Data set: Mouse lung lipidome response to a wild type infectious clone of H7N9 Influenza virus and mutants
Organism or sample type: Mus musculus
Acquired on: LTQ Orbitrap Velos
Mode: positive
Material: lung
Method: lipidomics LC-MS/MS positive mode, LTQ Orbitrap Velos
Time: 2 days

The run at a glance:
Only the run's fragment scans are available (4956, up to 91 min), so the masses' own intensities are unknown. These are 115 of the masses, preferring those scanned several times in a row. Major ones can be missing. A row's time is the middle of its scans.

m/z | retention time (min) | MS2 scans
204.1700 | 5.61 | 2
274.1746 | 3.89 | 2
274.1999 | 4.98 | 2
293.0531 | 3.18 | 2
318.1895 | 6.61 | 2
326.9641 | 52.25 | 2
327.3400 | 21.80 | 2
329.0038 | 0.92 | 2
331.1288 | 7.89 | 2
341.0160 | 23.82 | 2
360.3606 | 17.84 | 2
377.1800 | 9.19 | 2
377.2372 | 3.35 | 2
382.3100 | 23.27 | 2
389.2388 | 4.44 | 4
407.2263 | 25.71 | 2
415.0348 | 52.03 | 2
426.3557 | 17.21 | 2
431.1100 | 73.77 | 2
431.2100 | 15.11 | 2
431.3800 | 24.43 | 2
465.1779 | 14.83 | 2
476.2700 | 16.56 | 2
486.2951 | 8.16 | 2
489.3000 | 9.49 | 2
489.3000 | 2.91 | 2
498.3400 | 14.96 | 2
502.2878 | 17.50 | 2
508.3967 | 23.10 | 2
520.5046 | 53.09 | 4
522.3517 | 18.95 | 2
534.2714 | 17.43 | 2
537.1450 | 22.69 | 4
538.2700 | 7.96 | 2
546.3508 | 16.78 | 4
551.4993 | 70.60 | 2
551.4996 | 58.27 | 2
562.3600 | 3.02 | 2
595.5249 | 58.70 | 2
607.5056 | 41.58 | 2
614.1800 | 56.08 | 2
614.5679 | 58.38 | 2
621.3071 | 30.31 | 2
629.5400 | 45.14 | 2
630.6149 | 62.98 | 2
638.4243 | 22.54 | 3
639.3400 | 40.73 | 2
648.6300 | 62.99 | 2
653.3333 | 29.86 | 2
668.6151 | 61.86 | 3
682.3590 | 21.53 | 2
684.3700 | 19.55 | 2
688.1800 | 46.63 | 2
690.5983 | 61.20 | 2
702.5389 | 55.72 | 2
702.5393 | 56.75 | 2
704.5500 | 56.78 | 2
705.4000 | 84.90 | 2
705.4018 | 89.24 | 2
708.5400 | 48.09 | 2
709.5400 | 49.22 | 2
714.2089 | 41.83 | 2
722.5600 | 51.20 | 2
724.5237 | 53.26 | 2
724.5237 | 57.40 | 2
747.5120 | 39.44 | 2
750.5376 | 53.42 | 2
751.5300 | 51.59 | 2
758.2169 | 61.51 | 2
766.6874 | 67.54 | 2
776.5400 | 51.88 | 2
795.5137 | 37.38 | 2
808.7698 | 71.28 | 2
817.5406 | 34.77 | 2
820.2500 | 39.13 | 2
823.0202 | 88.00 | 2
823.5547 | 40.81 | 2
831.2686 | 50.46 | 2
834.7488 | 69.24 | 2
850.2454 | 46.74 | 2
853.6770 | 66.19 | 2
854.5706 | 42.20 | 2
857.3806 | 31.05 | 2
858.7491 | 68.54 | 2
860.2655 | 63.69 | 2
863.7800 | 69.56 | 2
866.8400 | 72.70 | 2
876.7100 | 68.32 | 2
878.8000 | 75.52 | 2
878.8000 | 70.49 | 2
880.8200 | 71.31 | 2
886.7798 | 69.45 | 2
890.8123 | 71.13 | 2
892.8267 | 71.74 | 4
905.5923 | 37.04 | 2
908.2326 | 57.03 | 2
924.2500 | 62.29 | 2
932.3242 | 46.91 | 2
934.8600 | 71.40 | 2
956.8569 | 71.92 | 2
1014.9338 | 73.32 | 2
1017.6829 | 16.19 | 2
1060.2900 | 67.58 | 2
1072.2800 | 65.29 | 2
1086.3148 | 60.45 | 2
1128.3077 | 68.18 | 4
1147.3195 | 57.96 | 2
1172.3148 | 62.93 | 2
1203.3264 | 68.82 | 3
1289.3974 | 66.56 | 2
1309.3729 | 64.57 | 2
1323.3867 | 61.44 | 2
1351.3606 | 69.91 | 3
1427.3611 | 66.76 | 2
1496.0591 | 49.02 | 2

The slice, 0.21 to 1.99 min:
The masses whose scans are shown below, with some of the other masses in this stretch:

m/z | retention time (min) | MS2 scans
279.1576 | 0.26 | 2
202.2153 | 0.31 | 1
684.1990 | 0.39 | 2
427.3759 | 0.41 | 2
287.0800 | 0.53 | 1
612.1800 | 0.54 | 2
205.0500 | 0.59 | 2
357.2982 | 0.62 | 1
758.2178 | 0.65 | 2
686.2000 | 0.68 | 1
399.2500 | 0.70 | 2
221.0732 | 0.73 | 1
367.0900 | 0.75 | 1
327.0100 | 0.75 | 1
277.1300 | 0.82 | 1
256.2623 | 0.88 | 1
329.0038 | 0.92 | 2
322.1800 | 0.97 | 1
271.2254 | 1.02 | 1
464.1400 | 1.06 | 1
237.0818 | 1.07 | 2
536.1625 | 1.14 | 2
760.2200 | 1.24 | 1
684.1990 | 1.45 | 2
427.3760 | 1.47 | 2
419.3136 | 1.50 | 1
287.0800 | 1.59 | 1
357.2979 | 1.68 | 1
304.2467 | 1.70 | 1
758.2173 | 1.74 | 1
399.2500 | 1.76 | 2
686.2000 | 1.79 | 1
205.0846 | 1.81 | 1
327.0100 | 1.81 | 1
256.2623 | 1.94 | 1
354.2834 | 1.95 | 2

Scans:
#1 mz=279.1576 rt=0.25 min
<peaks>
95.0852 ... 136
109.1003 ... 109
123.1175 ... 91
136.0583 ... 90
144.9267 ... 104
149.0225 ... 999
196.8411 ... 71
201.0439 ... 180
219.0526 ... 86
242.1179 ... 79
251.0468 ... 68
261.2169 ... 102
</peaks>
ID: C16H23O4+; most likely C16H22O4 as [M+H]+. No structure assigned. This scan alone may not settle the call. Confidence 0.93.
Peak formulas, by exact mass:
  95.0852 C7H11+
  109.1003 C8H13+
  149.0225 C8H5O3+

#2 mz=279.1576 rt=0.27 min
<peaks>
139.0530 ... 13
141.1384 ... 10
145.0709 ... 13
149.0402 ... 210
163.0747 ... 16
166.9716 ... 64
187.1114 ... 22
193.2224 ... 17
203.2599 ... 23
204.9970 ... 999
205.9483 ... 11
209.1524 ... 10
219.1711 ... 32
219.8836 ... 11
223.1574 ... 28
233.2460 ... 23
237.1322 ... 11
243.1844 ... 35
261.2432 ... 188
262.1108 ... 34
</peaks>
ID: Composition C16H23O4+; not identified further. This scan alone may not settle the call. Much of the strong signal is not assigned to this ion.

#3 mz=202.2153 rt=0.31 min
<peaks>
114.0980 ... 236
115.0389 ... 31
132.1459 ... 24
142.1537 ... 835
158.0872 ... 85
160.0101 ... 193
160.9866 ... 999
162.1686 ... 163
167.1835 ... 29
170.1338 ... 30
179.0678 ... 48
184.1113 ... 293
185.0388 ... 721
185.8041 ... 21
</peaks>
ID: Tentative composition C12H28NO+. Much of the strong signal is not assigned to this ion.

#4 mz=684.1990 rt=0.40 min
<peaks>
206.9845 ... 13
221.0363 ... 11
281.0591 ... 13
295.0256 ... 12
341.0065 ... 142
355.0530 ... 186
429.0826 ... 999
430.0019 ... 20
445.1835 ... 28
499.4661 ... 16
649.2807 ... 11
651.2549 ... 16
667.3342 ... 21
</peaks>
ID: Likely siloxane background ion. This scan alone may not settle the call. Confidence 0.93.

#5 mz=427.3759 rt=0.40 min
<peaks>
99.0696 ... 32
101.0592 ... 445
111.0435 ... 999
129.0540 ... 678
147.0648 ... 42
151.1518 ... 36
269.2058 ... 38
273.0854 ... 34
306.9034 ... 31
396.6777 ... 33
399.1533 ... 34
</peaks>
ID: C26H51O4+; most likely C26H50O4 as [M+H]+. No structure assigned. Confidence 0.99.
Peak formulas, by exact mass:
  101.0592 C5H9O2+
  111.0435 C6H7O2+
  129.0540 C6H9O3+
  147.0648 C6H11O4+
Candidates for C26H50O4 [M+H]+, with the chance of each:
  bis(8-methylnonyl) hexanedioate, CC(C)CCCCCCCOC(=O)CCCCC(=O)OCCCCCCCC(C)C, p=0.21
  didecyl hexanedioate, CCCCCCCCCCOC(=O)CCCCC(=O)OCCCCCCCCCC, p=0.08
  bis(5-methyl-2-propan-2-ylhexyl) hexanedioate, CC(C)CCC(COC(=O)CCCCC(=O)OCC(CCC(C)C)C(C)C)C(C)C, p=0.03
  not listed, p=0.68

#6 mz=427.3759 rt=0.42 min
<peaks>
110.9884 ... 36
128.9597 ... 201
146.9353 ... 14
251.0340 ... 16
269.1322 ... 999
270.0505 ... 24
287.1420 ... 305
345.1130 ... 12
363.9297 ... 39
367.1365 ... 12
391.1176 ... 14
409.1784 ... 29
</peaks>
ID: Composition C26H51O4+; not identified further. This scan alone may not settle the call. Much of the strong signal is not assigned to this ion.

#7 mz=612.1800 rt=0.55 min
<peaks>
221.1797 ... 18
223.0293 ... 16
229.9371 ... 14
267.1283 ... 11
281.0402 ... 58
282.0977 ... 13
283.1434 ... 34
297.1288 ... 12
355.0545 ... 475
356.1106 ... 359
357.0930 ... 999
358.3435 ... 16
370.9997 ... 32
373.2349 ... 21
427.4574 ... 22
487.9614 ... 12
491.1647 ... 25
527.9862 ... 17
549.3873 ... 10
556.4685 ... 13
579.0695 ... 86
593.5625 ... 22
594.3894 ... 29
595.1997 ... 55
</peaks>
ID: Tentative formulas, best first: C27H35NO13P+, score 0.17.

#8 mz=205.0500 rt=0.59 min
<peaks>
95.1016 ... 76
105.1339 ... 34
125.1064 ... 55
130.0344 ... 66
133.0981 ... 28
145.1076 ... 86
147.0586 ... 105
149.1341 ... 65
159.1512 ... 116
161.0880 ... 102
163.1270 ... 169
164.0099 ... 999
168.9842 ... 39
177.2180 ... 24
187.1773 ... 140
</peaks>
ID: No annotation.

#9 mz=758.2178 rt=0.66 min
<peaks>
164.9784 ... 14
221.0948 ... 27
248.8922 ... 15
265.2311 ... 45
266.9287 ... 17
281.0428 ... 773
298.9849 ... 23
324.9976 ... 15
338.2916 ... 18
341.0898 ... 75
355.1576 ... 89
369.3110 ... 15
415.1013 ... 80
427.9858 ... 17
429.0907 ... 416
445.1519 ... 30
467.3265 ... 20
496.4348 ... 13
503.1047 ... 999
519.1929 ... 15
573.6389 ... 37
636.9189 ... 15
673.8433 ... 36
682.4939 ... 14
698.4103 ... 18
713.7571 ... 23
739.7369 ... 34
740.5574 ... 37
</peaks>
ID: Likely siloxane background ion. This scan alone may not settle the call. Confidence 0.93.

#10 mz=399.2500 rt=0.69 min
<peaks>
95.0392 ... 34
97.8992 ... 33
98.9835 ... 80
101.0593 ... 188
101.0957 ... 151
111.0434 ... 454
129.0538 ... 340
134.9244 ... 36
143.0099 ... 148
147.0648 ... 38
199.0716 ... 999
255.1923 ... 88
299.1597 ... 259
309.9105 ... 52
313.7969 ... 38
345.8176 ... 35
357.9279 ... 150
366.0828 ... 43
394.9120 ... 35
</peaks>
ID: Likely Tri(butoxyethyl)phosphate, CCCCOCCOP(=O)(OCCOCCCC)OCCOCCCC or a close isomer (C18H39O7P, [M+H]+). Confidence 0.84.
Peak formulas, by exact mass:
  98.9835 H4O4P+
  101.0593 C5H9O2+
  101.0957 C6H13O+
  111.0434 C6H7O2+
  129.0538 C6H9O3+
  143.0099 C2H8O5P+
  199.0716 C6H16O5P+
  299.1597 C12H28O6P+
Candidates for C18H39O7P [M+H]+, with the chance of each:
  Tri(butoxyethyl)phosphate, CCCCOCCOP(=O)(OCCOCCCC)OCCOCCCC, p=0.42
  not listed, p=0.58

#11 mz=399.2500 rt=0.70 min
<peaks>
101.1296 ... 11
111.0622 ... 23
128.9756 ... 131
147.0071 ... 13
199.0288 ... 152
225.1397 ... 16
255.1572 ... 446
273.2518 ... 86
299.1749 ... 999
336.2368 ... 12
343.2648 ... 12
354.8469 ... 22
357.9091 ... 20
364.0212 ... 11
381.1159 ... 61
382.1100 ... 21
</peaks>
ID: Likely Tri(butoxyethyl)phosphate, CCCCOCCOP(=O)(OCCOCCCC)OCCOCCCC (C18H39O7P, [M+H]+). This scan alone may not settle the call. Confidence 0.85.
Peak formulas, by exact mass:
  299.1749 C16H28O3P+
Candidates for C18H39O7P [M+H]+, with the chance of each:
  Tri(butoxyethyl)phosphate, CCCCOCCOP(=O)(OCCOCCCC)OCCOCCCC, p=0.85
  not listed, p=0.15

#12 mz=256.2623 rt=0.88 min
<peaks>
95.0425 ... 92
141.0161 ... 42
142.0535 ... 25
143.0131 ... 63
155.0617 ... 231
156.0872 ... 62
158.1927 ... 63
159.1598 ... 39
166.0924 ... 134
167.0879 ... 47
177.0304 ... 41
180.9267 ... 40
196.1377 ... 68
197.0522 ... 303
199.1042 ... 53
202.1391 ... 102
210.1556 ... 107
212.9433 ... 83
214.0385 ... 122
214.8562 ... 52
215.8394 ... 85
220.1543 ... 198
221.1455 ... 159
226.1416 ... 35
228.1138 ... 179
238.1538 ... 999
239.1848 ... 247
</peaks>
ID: Tentative composition C16H34NO+. Much of the strong signal is not assigned to this ion.

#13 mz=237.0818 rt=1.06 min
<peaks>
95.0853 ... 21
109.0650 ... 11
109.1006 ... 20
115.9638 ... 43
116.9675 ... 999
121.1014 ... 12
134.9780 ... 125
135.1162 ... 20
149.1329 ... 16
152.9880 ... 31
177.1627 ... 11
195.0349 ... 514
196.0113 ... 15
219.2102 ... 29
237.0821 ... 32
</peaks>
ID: Likely inorganic or metal-containing ion. Confidence 0.93.

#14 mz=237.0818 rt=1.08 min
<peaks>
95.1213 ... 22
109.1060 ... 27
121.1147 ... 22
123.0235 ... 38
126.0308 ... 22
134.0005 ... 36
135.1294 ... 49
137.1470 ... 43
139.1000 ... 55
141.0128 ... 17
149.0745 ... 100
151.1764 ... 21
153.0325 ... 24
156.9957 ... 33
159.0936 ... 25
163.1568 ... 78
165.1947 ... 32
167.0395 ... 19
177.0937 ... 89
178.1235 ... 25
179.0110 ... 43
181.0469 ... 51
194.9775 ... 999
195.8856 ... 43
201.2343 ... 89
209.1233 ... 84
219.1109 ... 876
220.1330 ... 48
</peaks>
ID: Likely inorganic or metal-containing ion. This scan alone may not settle the call. Confidence 0.91.

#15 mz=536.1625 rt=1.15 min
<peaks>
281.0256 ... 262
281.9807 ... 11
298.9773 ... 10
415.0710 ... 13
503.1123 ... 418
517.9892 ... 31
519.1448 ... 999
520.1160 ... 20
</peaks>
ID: Likely siloxane background ion. This scan alone may not settle the call. Confidence 0.93.

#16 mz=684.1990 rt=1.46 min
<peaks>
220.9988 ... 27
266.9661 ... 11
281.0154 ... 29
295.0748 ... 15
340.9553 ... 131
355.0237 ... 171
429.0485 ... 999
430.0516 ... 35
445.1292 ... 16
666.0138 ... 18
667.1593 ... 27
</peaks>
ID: Likely siloxane background ion. This scan alone may not settle the call. Confidence 0.93.

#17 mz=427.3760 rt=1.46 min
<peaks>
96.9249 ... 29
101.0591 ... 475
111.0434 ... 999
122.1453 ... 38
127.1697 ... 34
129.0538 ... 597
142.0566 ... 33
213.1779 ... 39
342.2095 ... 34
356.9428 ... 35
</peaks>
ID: C26H51O4+; most likely C26H50O4 as [M+H]+. No structure assigned. Confidence 0.99. Class: Fatty Acyls.
Peak formulas, by exact mass:
  101.0591 C5H9O2+
  111.0434 C6H7O2+
  129.0538 C6H9O3+
Candidates for C26H50O4 [M+H]+, with the chance of each:
  bis(8-methylnonyl) hexanedioate, CC(C)CCCCCCCOC(=O)CCCCC(=O)OCCCCCCCC(C)C, p=0.21
  didecyl hexanedioate, CCCCCCCCCCOC(=O)CCCCC(=O)OCCCCCCCCCC, p=0.08
  bis(5-methyl-2-propan-2-ylhexyl) hexanedioate, CC(C)CCC(COC(=O)CCCCC(=O)OCC(CCC(C)C)C(C)C)C(C)C, p=0.03
  not listed, p=0.68

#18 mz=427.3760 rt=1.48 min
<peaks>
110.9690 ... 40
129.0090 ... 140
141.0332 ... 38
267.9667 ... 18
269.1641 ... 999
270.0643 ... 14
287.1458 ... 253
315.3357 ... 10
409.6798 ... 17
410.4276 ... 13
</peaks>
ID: Composition C26H51O4+; not identified further. This scan alone may not settle the call. Much of the strong signal is not assigned to this ion.

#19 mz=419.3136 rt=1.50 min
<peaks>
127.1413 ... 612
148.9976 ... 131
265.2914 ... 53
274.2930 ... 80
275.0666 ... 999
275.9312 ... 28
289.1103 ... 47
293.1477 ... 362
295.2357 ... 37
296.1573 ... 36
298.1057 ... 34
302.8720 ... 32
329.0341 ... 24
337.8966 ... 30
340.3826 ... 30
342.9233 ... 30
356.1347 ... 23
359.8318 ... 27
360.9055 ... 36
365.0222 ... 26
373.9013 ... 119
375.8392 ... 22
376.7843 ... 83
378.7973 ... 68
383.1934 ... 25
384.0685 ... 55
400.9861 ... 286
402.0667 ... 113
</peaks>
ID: Tentative composition C26H43O4+. This scan alone may not settle the call. Much of the strong signal is not assigned to this ion.

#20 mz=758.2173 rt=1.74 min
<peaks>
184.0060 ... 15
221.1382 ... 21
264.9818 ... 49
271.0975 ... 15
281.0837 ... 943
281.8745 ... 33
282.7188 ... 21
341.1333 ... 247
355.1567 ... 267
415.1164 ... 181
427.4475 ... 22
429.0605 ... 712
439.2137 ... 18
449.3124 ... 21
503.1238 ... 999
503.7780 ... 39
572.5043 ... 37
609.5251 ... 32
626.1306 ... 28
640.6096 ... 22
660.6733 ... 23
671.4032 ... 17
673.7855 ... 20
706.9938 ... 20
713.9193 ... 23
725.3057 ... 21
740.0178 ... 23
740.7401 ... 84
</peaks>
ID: Likely siloxane background ion. This scan alone may not settle the call. Confidence 0.93.

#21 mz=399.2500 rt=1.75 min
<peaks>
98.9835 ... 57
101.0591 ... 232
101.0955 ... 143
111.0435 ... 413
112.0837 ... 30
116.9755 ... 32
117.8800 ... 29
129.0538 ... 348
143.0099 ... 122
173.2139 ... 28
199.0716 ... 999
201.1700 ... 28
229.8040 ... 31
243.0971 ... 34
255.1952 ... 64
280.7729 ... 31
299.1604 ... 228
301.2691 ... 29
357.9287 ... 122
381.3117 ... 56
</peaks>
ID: Likely Tri(butoxyethyl)phosphate, CCCCOCCOP(=O)(OCCOCCCC)OCCOCCCC or a close isomer (C18H39O7P, [M+H]+). Confidence 0.86. Class: Organic phosphoric acids and derivatives.
Peak formulas, by exact mass:
  98.9835 H4O4P+
  101.0591 C5H9O2+
  101.0955 C6H13O+
  111.0435 C6H7O2+
  129.0538 C6H9O3+
  143.0099 C2H8O5P+
  199.0716 C6H16O5P+
  255.1952 C15H27O3+
  299.1604 C12H28O6P+
Candidates for C18H39O7P [M+H]+, with the chance of each:
  Tri(butoxyethyl)phosphate, CCCCOCCOP(=O)(OCCOCCCC)OCCOCCCC, p=0.43
  not listed, p=0.57

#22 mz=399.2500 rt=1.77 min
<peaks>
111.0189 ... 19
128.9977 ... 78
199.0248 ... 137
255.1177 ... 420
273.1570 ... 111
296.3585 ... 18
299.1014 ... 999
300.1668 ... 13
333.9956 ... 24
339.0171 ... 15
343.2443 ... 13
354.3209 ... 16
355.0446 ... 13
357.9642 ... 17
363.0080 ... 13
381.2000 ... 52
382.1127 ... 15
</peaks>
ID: Composition C18H40O7P+; not identified further. This scan alone may not settle the call. Much of the strong signal is not assigned to this ion.

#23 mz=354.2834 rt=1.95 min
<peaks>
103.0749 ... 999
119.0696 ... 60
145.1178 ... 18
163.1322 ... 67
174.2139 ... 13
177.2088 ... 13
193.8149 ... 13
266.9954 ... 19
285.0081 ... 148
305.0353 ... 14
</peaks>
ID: Tentative composition C17H40NO6+. Confidence 0.68.
Peak formulas, by exact mass:
  103.0749 C5H11O2+
  119.0696 C5H11O3+
  163.1322 C8H19O3+
Candidates for C17H36O6 [M+NH4]+, with the chance of each:
  CCCCOCCOCCOCOCCOCCOCCCC, p=0.50
  not listed, p=0.50

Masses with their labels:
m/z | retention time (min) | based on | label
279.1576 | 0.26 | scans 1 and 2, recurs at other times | probably C16H22O4 [M+H]+ (perhaps background, or a peak's tail)
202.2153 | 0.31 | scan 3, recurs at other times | tentatively C12H28NO+ (the spectrum may be mixed) (perhaps background, or a peak's tail)
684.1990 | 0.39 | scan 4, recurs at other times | probably a siloxane background ion (perhaps background, or a peak's tail)
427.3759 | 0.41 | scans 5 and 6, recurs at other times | probably C26H50O4 [M+H]+ (perhaps background, or a peak's tail)
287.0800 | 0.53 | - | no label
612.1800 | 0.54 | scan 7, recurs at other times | no label (perhaps background, or a peak's tail)
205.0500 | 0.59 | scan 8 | no label
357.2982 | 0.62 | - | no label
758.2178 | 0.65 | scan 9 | probably a siloxane background ion
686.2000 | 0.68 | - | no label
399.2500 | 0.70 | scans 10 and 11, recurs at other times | likely Tri(butoxyethyl)phosphate or an isomer, C18H39O7P [M+H]+, usually a lab contaminant (perhaps background, or a peak's tail)
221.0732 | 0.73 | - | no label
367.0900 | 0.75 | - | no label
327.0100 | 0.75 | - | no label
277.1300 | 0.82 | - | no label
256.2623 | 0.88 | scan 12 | tentatively C16H34NO+ (the spectrum may be mixed)
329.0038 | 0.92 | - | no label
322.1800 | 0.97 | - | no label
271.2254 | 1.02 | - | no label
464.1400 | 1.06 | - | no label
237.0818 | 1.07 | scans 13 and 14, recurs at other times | probably an inorganic or metal-containing ion (perhaps background, or a peak's tail)
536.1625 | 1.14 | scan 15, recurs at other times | probably a siloxane background ion (perhaps background, or a peak's tail)
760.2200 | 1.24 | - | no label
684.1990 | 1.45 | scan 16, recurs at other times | probably a siloxane background ion (perhaps background, or a peak's tail)
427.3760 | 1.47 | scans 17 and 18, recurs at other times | probably C26H50O4 [M+H]+ (perhaps background, or a peak's tail)
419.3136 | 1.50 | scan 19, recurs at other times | tentatively C26H43O4+ (the spectrum may be mixed) (perhaps background, or a peak's tail)
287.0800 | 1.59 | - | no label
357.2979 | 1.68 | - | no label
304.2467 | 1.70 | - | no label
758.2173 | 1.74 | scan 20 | probably a siloxane background ion
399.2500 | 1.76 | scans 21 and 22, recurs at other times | likely Tri(butoxyethyl)phosphate or an isomer, C18H39O7P [M+H]+, usually a lab contaminant (perhaps background, or a peak's tail)
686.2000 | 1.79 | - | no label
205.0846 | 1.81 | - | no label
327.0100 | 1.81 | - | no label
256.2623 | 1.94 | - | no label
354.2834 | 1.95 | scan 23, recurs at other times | tentatively C17H40NO6+ (perhaps background, or a peak's tail)